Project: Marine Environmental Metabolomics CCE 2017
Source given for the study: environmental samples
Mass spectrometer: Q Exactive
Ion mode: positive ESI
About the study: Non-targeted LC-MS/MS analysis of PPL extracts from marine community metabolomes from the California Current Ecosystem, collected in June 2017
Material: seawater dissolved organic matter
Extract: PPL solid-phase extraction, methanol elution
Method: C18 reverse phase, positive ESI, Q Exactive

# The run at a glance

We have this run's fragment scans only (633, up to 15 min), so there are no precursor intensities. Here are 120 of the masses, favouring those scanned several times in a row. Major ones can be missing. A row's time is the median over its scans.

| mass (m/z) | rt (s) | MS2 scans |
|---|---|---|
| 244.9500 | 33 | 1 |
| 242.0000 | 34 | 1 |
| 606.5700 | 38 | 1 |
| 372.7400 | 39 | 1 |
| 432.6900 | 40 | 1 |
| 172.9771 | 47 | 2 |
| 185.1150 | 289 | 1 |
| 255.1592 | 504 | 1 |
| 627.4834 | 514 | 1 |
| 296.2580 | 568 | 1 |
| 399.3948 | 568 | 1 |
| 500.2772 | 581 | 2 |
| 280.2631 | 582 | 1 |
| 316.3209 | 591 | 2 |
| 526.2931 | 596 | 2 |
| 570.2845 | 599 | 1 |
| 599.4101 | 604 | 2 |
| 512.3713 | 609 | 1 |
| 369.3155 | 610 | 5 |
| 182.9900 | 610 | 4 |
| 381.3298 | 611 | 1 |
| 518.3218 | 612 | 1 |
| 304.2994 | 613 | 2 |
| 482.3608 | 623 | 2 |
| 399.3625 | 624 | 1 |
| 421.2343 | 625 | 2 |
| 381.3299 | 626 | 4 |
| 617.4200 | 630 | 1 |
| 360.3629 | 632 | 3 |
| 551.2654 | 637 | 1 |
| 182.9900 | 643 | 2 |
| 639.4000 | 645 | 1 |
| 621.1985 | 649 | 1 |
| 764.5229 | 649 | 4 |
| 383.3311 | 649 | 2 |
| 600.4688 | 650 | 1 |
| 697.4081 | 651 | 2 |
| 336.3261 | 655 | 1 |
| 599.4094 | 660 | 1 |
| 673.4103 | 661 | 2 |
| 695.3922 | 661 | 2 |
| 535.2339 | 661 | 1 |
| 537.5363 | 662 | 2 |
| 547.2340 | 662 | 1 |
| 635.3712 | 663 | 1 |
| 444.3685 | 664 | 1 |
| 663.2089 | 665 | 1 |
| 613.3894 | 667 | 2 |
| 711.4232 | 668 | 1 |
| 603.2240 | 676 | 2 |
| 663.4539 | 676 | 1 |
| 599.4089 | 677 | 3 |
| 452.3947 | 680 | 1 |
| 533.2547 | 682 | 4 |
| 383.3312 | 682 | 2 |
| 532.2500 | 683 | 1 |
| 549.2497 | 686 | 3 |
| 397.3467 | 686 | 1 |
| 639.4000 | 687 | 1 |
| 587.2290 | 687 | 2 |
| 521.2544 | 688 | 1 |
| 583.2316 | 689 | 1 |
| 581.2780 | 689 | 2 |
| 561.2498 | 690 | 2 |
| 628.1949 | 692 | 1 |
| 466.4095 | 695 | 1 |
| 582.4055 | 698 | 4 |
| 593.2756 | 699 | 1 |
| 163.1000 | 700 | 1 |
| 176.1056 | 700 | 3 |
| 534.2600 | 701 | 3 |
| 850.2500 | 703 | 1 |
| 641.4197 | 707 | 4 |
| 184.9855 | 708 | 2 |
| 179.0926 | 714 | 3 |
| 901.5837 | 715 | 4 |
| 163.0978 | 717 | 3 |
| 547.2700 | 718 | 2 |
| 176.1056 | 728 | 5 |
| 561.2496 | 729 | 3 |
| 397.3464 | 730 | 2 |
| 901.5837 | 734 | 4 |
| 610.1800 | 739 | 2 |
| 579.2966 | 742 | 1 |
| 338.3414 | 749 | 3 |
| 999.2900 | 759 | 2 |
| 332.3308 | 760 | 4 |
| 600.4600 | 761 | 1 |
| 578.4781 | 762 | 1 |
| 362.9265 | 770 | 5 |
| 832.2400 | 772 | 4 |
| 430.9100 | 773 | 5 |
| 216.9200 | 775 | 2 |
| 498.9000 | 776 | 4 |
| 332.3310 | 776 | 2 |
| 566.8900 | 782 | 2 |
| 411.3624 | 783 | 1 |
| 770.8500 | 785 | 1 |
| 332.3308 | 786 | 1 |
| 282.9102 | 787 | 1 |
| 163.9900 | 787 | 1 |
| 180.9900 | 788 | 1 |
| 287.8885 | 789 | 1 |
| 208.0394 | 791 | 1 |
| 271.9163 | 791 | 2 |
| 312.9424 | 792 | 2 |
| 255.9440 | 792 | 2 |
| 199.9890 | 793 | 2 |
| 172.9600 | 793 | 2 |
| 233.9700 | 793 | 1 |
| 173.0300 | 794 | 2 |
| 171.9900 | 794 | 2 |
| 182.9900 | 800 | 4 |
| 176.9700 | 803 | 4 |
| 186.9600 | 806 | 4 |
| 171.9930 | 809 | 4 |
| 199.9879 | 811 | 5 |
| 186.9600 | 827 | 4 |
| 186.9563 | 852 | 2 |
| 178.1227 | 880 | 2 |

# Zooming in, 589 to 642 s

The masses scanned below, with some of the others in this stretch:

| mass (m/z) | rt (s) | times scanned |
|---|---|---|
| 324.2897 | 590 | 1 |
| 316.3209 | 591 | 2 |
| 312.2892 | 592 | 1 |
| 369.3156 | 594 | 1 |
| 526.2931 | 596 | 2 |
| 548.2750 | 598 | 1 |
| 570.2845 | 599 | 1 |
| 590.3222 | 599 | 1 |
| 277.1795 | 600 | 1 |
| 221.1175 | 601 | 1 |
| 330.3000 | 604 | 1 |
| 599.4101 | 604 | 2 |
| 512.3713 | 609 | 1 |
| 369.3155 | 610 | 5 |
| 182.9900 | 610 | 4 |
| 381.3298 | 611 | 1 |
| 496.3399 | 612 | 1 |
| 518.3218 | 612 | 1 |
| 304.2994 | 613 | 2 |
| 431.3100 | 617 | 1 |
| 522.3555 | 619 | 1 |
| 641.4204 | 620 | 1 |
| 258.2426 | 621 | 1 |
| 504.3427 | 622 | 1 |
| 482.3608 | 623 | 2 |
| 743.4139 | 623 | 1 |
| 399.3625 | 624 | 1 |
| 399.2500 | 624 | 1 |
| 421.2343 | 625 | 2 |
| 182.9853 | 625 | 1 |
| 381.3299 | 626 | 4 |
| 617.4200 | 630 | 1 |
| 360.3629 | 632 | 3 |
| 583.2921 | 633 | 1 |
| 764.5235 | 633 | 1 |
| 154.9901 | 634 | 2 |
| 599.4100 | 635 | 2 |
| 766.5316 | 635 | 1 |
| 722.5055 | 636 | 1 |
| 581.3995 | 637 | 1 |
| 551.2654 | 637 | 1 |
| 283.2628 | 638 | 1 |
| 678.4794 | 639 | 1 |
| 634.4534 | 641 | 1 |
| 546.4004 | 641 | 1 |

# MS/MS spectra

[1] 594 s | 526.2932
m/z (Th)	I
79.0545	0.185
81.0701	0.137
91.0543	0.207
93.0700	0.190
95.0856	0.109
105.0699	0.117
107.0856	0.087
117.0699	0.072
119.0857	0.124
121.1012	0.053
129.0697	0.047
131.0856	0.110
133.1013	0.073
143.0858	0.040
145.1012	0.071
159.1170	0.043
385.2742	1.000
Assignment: Level 3: LPE 22:6 | C27H44NO7P | [M+H]+.
Peak formulas, by exact mass:
  79.0545 = C6H7+
  81.0701 = C6H9+
  91.0543 = C7H7+
  93.0700 = C7H9+
  95.0856 = C7H11+
  105.0699 = C8H9+
  107.0856 = C8H11+
  117.0699 = C9H9+
  119.0857 = C9H11+
  121.1012 = C9H13+
  129.0697 = C10H9+
  131.0856 = C10H11+
  133.1013 = C10H13+
  143.0858 = C11H11+
  145.1012 = C11H13+
  159.1170 = C12H15+
  385.2742 = C25H37O3+ loss of C2H8NO4P

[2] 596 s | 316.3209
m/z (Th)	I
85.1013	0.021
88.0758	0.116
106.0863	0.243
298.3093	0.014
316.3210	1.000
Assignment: Ion formula C19H42NO2+; adduct and structure open. Estimated probability 1.00.
Peak formulas, by exact mass:
  85.1013 = C6H13+
  316.3210 = precursor

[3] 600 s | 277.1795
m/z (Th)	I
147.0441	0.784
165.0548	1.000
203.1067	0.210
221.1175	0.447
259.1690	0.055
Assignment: Ion formula C17H25O3+; adduct and structure open. Estimated probability 1.00. Likely class: Cinnamic acids and derivatives.
Peak formulas, by exact mass:
  147.0441 = C9H7O2+ loss of C8H18O
  165.0548 = C9H9O3+ loss of C8H16
  203.1067 = C13H15O2+ loss of C4H10O
  221.1175 = C13H17O3+ loss of C4H8
  259.1690 = C17H23O2+ loss of H2O

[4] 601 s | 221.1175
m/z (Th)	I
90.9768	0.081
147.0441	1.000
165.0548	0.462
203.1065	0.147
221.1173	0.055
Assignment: Ion formula C13H17O3+; adduct and structure open. Estimated probability 1.00.
Peak formulas, by exact mass:
  147.0441 = C9H7O2+ loss of C4H10O
  165.0548 = C9H9O3+ loss of C4H8
  203.1065 = C13H15O2+ loss of H2O
  221.1173 = precursor

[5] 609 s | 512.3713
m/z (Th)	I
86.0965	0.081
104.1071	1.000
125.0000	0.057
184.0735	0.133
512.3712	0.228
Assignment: Ion formula C25H55NO7P+; adduct and structure open. Estimated probability 0.99.
Peak formulas, by exact mass:
  86.0965 = C5H12N+
  104.1071 = C5H14NO+
  125.0000 = C2H6O4P+
  184.0735 = C5H15NO4P+
  512.3712 = precursor

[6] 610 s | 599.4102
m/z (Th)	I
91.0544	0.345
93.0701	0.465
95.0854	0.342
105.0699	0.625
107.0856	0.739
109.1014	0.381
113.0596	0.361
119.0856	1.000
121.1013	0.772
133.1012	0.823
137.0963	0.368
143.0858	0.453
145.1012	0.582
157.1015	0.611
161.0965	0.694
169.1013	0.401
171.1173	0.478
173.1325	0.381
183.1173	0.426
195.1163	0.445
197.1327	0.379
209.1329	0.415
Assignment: Ion formula C40H55O4+; adduct and structure open. Estimated probability 0.99. Likely class: Prenol lipids.
Peak formulas, by exact mass:
  91.0544 = C7H7+
  93.0701 = C7H9+
  95.0854 = C7H11+
  105.0699 = C8H9+
  107.0856 = C8H11+
  109.1014 = C8H13+
  113.0596 = C6H9O2+
  119.0856 = C9H11+
  121.1013 = C9H13+
  133.1012 = C10H13+
  137.0963 = C9H13O+
  143.0858 = C11H11+
  145.1012 = C11H13+
  157.1015 = C12H13+
  161.0965 = C11H13O+
  169.1013 = C13H13+
  171.1173 = C13H15+
  173.1325 = C13H17+
  183.1173 = C14H15+
  195.1163 = C15H15+
  197.1327 = C15H17+
  209.1329 = C16H17+

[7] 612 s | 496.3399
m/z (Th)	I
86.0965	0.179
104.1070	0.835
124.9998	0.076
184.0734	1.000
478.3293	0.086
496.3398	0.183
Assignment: LPC 16:0, C24H50NO7P, [M+H]+; lysophosphatidylcholine by its class-specific fragments.
Peak formulas, by exact mass:
  86.0965 = C5H12N+
  104.1070 = C5H14NO+
  124.9998 = C2H6O4P+
  184.0734 = C5H15NO4P+
  478.3293 = C24H49NO6P+ loss of H2O
  496.3398 = precursor

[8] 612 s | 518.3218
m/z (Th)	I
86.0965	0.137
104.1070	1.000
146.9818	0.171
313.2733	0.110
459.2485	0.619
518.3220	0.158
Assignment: Elutes with scan 7, and the two masses fit one molecule, C24H50NO7P, as [M+H]+ there and [M+Na]+ here. LPC 16:0, C24H50NO7P, [M+Na]+ (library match).
Peak formulas, by exact mass:
  86.0965 = C5H12N+
  104.1070 = C5H14NO+
  146.9818 = C2H5NaO4P+
  313.2733 = C19H37O3+
  459.2485 = C21H41NaO7P+ loss of C3H9N
  518.3220 = precursor

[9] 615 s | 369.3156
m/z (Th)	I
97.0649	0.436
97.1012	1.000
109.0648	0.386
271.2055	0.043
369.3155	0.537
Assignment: Ion formula C26H41O+; adduct and structure open. Estimated probability 1.00.
Peak formulas, by exact mass:
  97.0649 = C6H9O+
  97.1012 = C7H13+
  109.0648 = C7H9O+
  271.2055 = C19H27O+ loss of C7H14
  369.3155 = precursor

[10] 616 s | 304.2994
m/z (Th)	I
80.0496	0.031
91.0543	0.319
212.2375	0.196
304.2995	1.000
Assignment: Ion formula C21H38N+; adduct and structure open. Estimated probability 1.00.
Peak formulas, by exact mass:
  80.0496 = C5H6N+
  91.0543 = C7H7+
  212.2375 = C14H30N+ loss of C7H8
  304.2995 = precursor

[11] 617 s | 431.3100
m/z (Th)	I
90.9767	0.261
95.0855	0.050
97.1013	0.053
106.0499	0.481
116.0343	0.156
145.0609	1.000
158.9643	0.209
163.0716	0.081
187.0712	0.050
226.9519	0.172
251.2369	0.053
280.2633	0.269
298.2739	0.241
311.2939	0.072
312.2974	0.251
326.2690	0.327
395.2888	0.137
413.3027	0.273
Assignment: Likely formula C22H42N2O6 ([M+H]+, ion C22H43N2O6+). Estimated probability 0.99. Likely class: Carboxylic acids and derivatives.
Peak formulas, by exact mass:
  95.0855 = C7H11+
  97.1013 = C7H13+
  106.0499 = C3H8NO3+
  116.0343 = C4H6NO3+
  145.0609 = C5H9N2O3+
  163.0716 = C5H11N2O4+
  187.0712 = C7H11N2O4+
  251.2369 = C17H31O+ loss of C5H12N2O5
  280.2633 = C18H34NO+ loss of C4H9NO5
  298.2739 = C18H36NO2+ loss of C4H7NO4
  311.2939 = C20H39O2+ loss of C2H4N2O4
  326.2690 = C19H36NO3+ loss of C3H7NO3
  413.3027 = C22H41N2O5+ loss of H2O

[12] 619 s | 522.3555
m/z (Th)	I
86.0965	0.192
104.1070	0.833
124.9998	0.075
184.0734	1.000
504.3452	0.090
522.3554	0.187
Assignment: LPC 18:1, C26H52NO7P, [M+H]+; lysophosphatidylcholine by its class-specific fragments.
Peak formulas, by exact mass:
  86.0965 = C5H12N+
  104.1070 = C5H14NO+
  124.9998 = C2H6O4P+
  184.0734 = C5H15NO4P+
  504.3452 = C26H51NO6P+ loss of H2O
  522.3554 = precursor

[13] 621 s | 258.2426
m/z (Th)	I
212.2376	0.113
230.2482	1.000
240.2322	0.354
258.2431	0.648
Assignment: Likely formula C15H31NO2 ([M+H]+, ion C15H32NO2+). Estimated probability 0.94.
Peak formulas, by exact mass:
  212.2376 = C14H30N+ loss of CH2O2
  230.2482 = C14H32NO+ loss of CO
  240.2322 = C15H30NO+ loss of H2O
  258.2431 = precursor

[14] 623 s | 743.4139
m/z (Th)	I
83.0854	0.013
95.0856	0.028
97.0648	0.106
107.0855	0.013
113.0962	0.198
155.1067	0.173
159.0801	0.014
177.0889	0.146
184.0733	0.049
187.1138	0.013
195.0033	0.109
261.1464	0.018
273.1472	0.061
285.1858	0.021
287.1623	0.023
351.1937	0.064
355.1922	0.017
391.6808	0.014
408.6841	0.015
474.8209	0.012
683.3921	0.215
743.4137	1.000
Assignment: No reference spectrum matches. No confident formula. Mass differences fit C2H4O2 to 683.3921. Low-mass fragments fit 155.1067 C9H15O2+, 113.0962 C7H13O+, 107.0855 C8H11+, 97.0648 C6H9O+, 95.0856 C7H11+, 83.0854 C6H11+.

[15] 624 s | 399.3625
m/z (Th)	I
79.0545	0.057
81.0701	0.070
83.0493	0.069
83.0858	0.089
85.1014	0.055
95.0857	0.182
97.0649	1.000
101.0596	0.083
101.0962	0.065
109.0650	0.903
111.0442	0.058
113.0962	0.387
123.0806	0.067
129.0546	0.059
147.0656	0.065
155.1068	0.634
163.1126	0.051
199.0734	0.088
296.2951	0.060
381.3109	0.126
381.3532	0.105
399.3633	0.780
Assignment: Likely formula C28H46O ([M+H]+, ion C28H47O+). Estimated probability 0.98. Likely class: Steroids and steroid derivatives.
Ranked candidates for C28H46O [M+H]+:
  campest-4-en-3-one, CC(C)C(C)CCC(C)C1CCC2C3CCC4=CC(=O)CCC4(C)C3CCC12C (20%)
  CCC(C)CCCC(C)C1CCC2C3CCC4=CC(=O)CCC4(C)C3CCC12C (5%)
  CCC(CCCC1CCC2C3CCC4=CC(=O)CCC4(C)C3CCC12C)C(C)C (4%)
  CC(C)CCCC(C)C1CCC2C3C(C)CC4=CC(=O)CCC4(C)C3CCC12C (4%)
  something else (67%)
Peak formulas, by exact mass:
  79.0545 = C6H7+
  81.0701 = C6H9+
  83.0493 = C5H7O+
  83.0858 = C6H11+
  85.1014 = C6H13+
  95.0857 = C7H11+
  97.0649 = C6H9O+
  101.0962 = C6H13O+
  109.0650 = C7H9O+
  113.0962 = C7H13O+
  123.0806 = C8H11O+
  163.1126 = C11H15O+
  381.3532 = C28H45+ loss of H2O
  399.3633 = precursor

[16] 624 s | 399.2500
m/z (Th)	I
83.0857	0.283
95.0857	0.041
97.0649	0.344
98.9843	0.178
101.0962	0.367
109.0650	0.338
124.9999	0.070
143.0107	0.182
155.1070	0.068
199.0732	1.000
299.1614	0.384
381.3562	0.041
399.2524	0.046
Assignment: C18H39O7P, [M+H]+: Tri(butoxyethyl)phosphate or an isomer (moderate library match). CCCCOCCOP(=O)(OCCOCCCC)OCCOCCCC.
Peak formulas, by exact mass:
  83.0857 = C6H11+
  98.9843 = H4O4P+
  101.0962 = C6H13O+
  124.9999 = C2H6O4P+
  143.0107 = C2H8O5P+
  199.0732 = C6H16O5P+
  299.1614 = C12H28O6P+ loss of C6H12O
  399.2524 = precursor

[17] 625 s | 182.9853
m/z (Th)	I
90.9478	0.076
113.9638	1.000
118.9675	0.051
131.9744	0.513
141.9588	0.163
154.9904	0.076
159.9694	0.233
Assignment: Likely inorganic or metal-containing ion. Estimated probability 0.80.

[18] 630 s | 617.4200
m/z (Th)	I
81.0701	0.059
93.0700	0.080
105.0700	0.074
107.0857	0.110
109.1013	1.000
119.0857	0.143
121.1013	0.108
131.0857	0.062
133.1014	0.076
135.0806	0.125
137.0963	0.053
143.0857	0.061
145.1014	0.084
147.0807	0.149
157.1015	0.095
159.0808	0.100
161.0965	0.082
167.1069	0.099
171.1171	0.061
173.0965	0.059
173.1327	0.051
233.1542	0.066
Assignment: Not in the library, but it fragments like Fucoxanthin (CC(=O)OC1CC(C)(C)C(=C=CC(C)=CC=CC(C)=CC=CC=C(C)C=CC=C(C)C(=O)CC23OC2(C)CC(O)CC3(C)C)C(C)(O)C1) offset by -42.0106 = -C2H2O. 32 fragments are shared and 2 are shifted. So [M+H]+ of C40H56O5. Suggests an acetyl group removed. Treat the relationship as a lead only.
Peak formulas, by exact mass:
  81.0701 = C6H9+
  93.0700 = C7H9+
  105.0700 = C8H9+
  107.0857 = C8H11+
  109.1013 = C8H13+
  119.0857 = C9H11+
  121.1013 = C9H13+
  131.0857 = C10H11+
  133.1014 = C10H13+
  135.0806 = C9H11O+
  137.0963 = C9H13O+
  143.0857 = C11H11+
  145.1014 = C11H13+
  147.0807 = C10H11O+
  157.1015 = C12H13+
  159.0808 = C11H11O+
  161.0965 = C11H13O+
  171.1171 = C13H15+
  173.0965 = C12H13O+
  173.1327 = C13H17+

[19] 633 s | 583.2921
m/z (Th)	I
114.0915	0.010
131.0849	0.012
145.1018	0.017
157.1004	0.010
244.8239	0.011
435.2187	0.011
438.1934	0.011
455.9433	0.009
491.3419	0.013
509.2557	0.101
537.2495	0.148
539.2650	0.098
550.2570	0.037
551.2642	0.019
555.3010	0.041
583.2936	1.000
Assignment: Likely formula C34H38N4O5 ([M+H]+, ion C34H39N4O5+). Estimated probability 0.92.
Ranked candidates for C34H38N4O5 [M+H]+:
  COC(=O)CCC1=C(C)c2cc3cc(C)c(cc4[nH]c(cc5nc(cc1n2)C(CCC(=O)OC)=C5C)c(C)c4C(C)O)[nH]3 (41%)
  COC(=O)CCC1=C(C)c2cc3[nH]c(cc3C)cc3[nH]c(cc4nc(cc1n2)C(CCC(=O)OC)=C4C)c(C(C)O)c3C (15%)
  something else (44%)
Peak formulas, by exact mass:
  114.0915 = C6H12NO+
  131.0849 = C10H11+
  145.1018 = C11H13+
  157.1004 = C12H13+
  435.2187 = C28H27N4O+ loss of C6H12O4
  509.2557 = C31H33N4O3+ loss of C3H6O2
  537.2495 = C32H33N4O4+ loss of C2H6O
  539.2650 = C32H35N4O4+ loss of C2H4O
  550.2570 = C33H34N4O4+•
  551.2642 = C33H35N4O4+ loss of CH4O
  583.2936 = precursor

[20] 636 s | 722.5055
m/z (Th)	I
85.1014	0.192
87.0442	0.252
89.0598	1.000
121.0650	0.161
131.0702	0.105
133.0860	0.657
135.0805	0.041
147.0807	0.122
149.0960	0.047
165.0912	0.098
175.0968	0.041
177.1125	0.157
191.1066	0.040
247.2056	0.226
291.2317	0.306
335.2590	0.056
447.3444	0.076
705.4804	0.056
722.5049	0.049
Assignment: Tentatively CCCCCCCCCc1ccc(OCCOCCOCCOCCOCCOCCOCCOCCOCCOCCOCCO)cc1 or a related isomer (C37H68O12, [M+NH4]+). Estimated probability 0.52.
Ranked candidates for C37H68O12 [M+NH4]+:
  CCCCCCCCCc1ccc(OCCOCCOCCOCCOCCOCCOCCOCCOCCOCCOCCO)cc1 (37%)
  CCCCCCC(C)(C)c1ccc(OCCOCCOCCOCCOCCOCCOCCOCCOCCOCCOCCO)cc1 (11%)
  CCC(C)CCC(CC)c1ccc(OCCOCCOCCOCCOCCOCCOCCOCCOCCOCCOCCO)cc1 (6%)
  something else (46%)
Peak formulas, by exact mass:
  85.1014 = C6H13+
  87.0442 = C4H7O2+
  89.0598 = C4H9O2+
  121.0650 = C8H9O+
  131.0702 = C6H11O3+
  133.0860 = C6H13O3+
  135.0805 = C9H11O+
  147.0807 = C10H11O+
  149.0960 = C10H13O+
  165.0912 = C10H13O2+
  175.0968 = C8H15O4+
  177.1125 = C8H17O4+
  191.1066 = C12H15O2+
  247.2056 = C17H27O+
  291.2317 = C19H31O2+
  335.2590 = C21H35O3+
  705.4804 = C37H69O12+ loss of NH3
  722.5049 = precursor

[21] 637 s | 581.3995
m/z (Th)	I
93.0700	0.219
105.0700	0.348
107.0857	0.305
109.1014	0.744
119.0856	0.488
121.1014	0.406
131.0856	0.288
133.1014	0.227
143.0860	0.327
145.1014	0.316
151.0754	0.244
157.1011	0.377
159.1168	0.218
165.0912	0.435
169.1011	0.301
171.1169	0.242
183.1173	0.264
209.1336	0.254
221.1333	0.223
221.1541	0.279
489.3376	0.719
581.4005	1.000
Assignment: Tentative composition C40H53O3+. Estimated probability 0.90.
Peak formulas, by exact mass:
  93.0700 = C7H9+
  105.0700 = C8H9+
  107.0857 = C8H11+
  109.1014 = C8H13+
  119.0856 = C9H11+
  121.1014 = C9H13+
  131.0856 = C10H11+
  133.1014 = C10H13+
  143.0860 = C11H11+
  145.1014 = C11H13+
  151.0754 = C9H11O2+
  157.1011 = C12H13+
  159.1168 = C12H15+
  165.0912 = C10H13O2+
  169.1011 = C13H13+
  171.1169 = C13H15+
  183.1173 = C14H15+
  209.1336 = C16H17+
  221.1333 = C17H17+
  221.1541 = C14H21O2+
  489.3376 = C33H45O3+ loss of C7H8
  581.4005 = precursor

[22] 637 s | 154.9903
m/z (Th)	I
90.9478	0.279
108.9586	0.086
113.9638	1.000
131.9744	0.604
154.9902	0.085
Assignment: Likely inorganic or metal-containing ion. Estimated probability 0.80.

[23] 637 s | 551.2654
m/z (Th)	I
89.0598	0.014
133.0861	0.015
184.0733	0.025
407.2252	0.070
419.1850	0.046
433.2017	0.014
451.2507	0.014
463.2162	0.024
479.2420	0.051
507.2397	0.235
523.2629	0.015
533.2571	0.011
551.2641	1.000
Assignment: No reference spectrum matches. Ranked ion formulas (unconfirmed): C27H44NaO8S+, score 0.42. Low-mass fragments fit 133.0861 C6H13O3+, 89.0598 C4H9O2+.

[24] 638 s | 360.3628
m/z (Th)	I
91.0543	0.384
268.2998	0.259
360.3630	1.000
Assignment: [M]+ of C25H46N: Cetalkonium, CCCCCCCCCCCCCCCC[N+](C)(C)Cc1ccccc1, or an isomer much like it. Estimated probability 0.97. Likely class: Benzene and substituted derivatives.
Peak formulas, by exact mass:
  91.0543 = C7H7+
  268.2998 = C18H38N+ loss of C7H8
  360.3630 = precursor

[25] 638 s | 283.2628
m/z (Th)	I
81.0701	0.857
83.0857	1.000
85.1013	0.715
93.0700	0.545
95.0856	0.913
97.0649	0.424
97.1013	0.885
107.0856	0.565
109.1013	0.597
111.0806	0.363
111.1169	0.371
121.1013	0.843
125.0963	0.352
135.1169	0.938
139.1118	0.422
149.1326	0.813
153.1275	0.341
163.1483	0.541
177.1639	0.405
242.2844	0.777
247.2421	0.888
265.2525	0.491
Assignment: Ion formula C18H35O2+; adduct and structure open. Estimated probability 1.00.
Peak formulas, by exact mass:
  81.0701 = C6H9+
  83.0857 = C6H11+
  85.1013 = C6H13+ loss of C12H22O2
  93.0700 = C7H9+
  95.0856 = C7H11+ loss of C11H24O2
  97.0649 = C6H9O+ loss of C12H26O
  97.1013 = C7H13+ loss of C11H22O2
  107.0856 = C8H11+
  109.1013 = C8H13+ loss of C10H22O2
  111.0806 = C7H11O+ loss of C11H24O
  111.1169 = C8H15+ loss of C10H20O2
  121.1013 = C9H13+
  125.0963 = C8H13O+ loss of C10H22O
  135.1169 = C10H15+
  139.1118 = C9H15O+ loss of C9H20O
  149.1326 = C11H17+
  153.1275 = C10H17O+ loss of C8H18O
  247.2421 = C18H31+ loss of 2 H2O
  265.2525 = C18H33O+ loss of H2O

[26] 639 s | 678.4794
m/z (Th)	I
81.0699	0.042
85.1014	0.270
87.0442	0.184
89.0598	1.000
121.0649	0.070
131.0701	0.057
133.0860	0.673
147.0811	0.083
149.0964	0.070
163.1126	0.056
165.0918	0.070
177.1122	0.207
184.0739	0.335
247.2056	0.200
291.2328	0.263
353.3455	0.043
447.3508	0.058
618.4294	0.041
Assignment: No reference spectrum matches. No confident formula. Low-mass fragments fit 149.0964 C10H13O+, 133.0860 C6H13O3+, 131.0701 C6H11O3+, 121.0649 C8H9O+, 89.0598 C4H9O2+, 87.0442 C4H7O2+, 85.1014 C6H13+. Commonly read as 133.0860 (polyethylene glycol unit), 89.0598 (polyethylene glycol unit), though other structures fit.

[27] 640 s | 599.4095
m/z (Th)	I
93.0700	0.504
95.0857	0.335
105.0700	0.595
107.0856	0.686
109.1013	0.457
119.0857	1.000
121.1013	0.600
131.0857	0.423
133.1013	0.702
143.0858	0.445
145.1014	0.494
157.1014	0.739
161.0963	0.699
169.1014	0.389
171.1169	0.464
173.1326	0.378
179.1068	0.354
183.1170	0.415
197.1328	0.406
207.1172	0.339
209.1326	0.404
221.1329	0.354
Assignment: Ion formula C40H55O4+; adduct and structure open. Estimated probability 0.99.
Peak formulas, by exact mass:
  93.0700 = C7H9+
  95.0857 = C7H11+
  105.0700 = C8H9+
  107.0856 = C8H11+
  109.1013 = C8H13+
  119.0857 = C9H11+
  121.1013 = C9H13+
  131.0857 = C10H11+
  133.1013 = C10H13+
  143.0858 = C11H11+
  145.1014 = C11H13+
  157.1014 = C12H13+
  161.0963 = C11H13O+
  169.1014 = C13H13+
  171.1169 = C13H15+
  173.1326 = C13H17+
  179.1068 = C11H15O2+
  183.1170 = C14H15+
  197.1328 = C15H17+
  207.1172 = C16H15+
  209.1326 = C16H17+
  221.1329 = C17H17+

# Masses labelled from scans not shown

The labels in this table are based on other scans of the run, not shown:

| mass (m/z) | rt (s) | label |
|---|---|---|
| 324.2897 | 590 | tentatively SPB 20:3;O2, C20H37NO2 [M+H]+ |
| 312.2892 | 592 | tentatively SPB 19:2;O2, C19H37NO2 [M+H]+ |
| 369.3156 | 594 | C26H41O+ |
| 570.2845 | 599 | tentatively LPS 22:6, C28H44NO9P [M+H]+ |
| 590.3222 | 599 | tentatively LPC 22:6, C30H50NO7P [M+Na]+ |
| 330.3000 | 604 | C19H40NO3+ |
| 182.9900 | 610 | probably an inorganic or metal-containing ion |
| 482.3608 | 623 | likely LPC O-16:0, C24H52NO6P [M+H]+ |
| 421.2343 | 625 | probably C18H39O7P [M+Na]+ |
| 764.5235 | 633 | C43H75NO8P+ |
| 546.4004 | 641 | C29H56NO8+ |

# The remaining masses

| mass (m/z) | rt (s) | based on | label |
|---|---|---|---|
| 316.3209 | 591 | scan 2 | C19H42NO2+ |
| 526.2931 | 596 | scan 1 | LPE 22:6, C27H44NO7P [M+H]+ |
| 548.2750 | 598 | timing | probably [M+Na]+ of the molecule that gives 526.2931 (LPE 22:6) |
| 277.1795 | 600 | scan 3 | C17H25O3+ |
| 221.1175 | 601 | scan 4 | C13H17O3+ |
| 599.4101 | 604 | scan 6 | C40H55O4+ |
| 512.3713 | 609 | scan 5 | C25H55NO7P+ |
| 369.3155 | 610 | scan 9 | C26H41O+ |
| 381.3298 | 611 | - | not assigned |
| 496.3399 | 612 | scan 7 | LPC 16:0, C24H50NO7P [M+H]+ |
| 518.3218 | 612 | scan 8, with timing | probably [M+Na]+ of the molecule that gives 496.3399 (LPC 16:0) |
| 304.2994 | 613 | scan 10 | C21H38N+ |
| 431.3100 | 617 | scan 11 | probably C22H42N2O6 [M+H]+ |
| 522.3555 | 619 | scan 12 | LPC 18:1, C26H52NO7P [M+H]+ |
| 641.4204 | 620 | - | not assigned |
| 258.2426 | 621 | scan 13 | probably C15H31NO2 [M+H]+ |
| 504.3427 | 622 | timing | probably [M+Na]+ of the molecule that gives 482.3608 (likely LPC O-16:0) |
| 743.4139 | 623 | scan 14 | not assigned |
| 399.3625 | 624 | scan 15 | probably C28H46O [M+H]+ |
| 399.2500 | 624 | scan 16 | tentatively Tri(butoxyethyl)phosphate or an isomer, C18H39O7P [M+H]+, usually a lab contaminant |
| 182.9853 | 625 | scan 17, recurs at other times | probably an inorganic or metal-containing ion (perhaps background, or a peak's tail) |
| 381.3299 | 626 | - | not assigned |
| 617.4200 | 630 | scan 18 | probably C40H56O5 [M+H]+ |
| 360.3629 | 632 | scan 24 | Cetalkonium or an isomer, C25H46N [M]+, usually a lab contaminant |
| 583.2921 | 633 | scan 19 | probably C34H38N4O5 [M+H]+ |
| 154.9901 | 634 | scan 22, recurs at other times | probably an inorganic or metal-containing ion (perhaps background, or a peak's tail) |
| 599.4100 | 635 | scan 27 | C40H55O4+ |
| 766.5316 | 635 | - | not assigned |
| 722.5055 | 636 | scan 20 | tentatively CCCCCCCCCc1ccc(OCCOCCOCCOCCOCCOCCOCCOCCOCCOCCOCCO)cc1 or an isomer, C37H68O12 [M+NH4]+, usually a lab contaminant |
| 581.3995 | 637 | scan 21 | tentatively C40H53O3+ |
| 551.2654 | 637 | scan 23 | not assigned |
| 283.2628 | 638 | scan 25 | C18H35O2+ |
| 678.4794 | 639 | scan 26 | not assigned |
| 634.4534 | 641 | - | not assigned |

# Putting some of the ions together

- At 596 s, 2 masses probably come from one molecule, LPE 22:6 (C27H44NO7P): 526.2931 [M+H]+ and 548.2750 [M+Na]+.
- At 612 s, 2 masses probably come from one molecule, LPC 16:0 (C24H50NO7P): 496.3399 [M+H]+ and 518.3218 [M+Na]+.
- At 623 s, 2 masses probably come from one molecule, likely LPC O-16:0 (C24H52NO6P): 482.3608 [M+H]+ and 504.3427 [M+Na]+.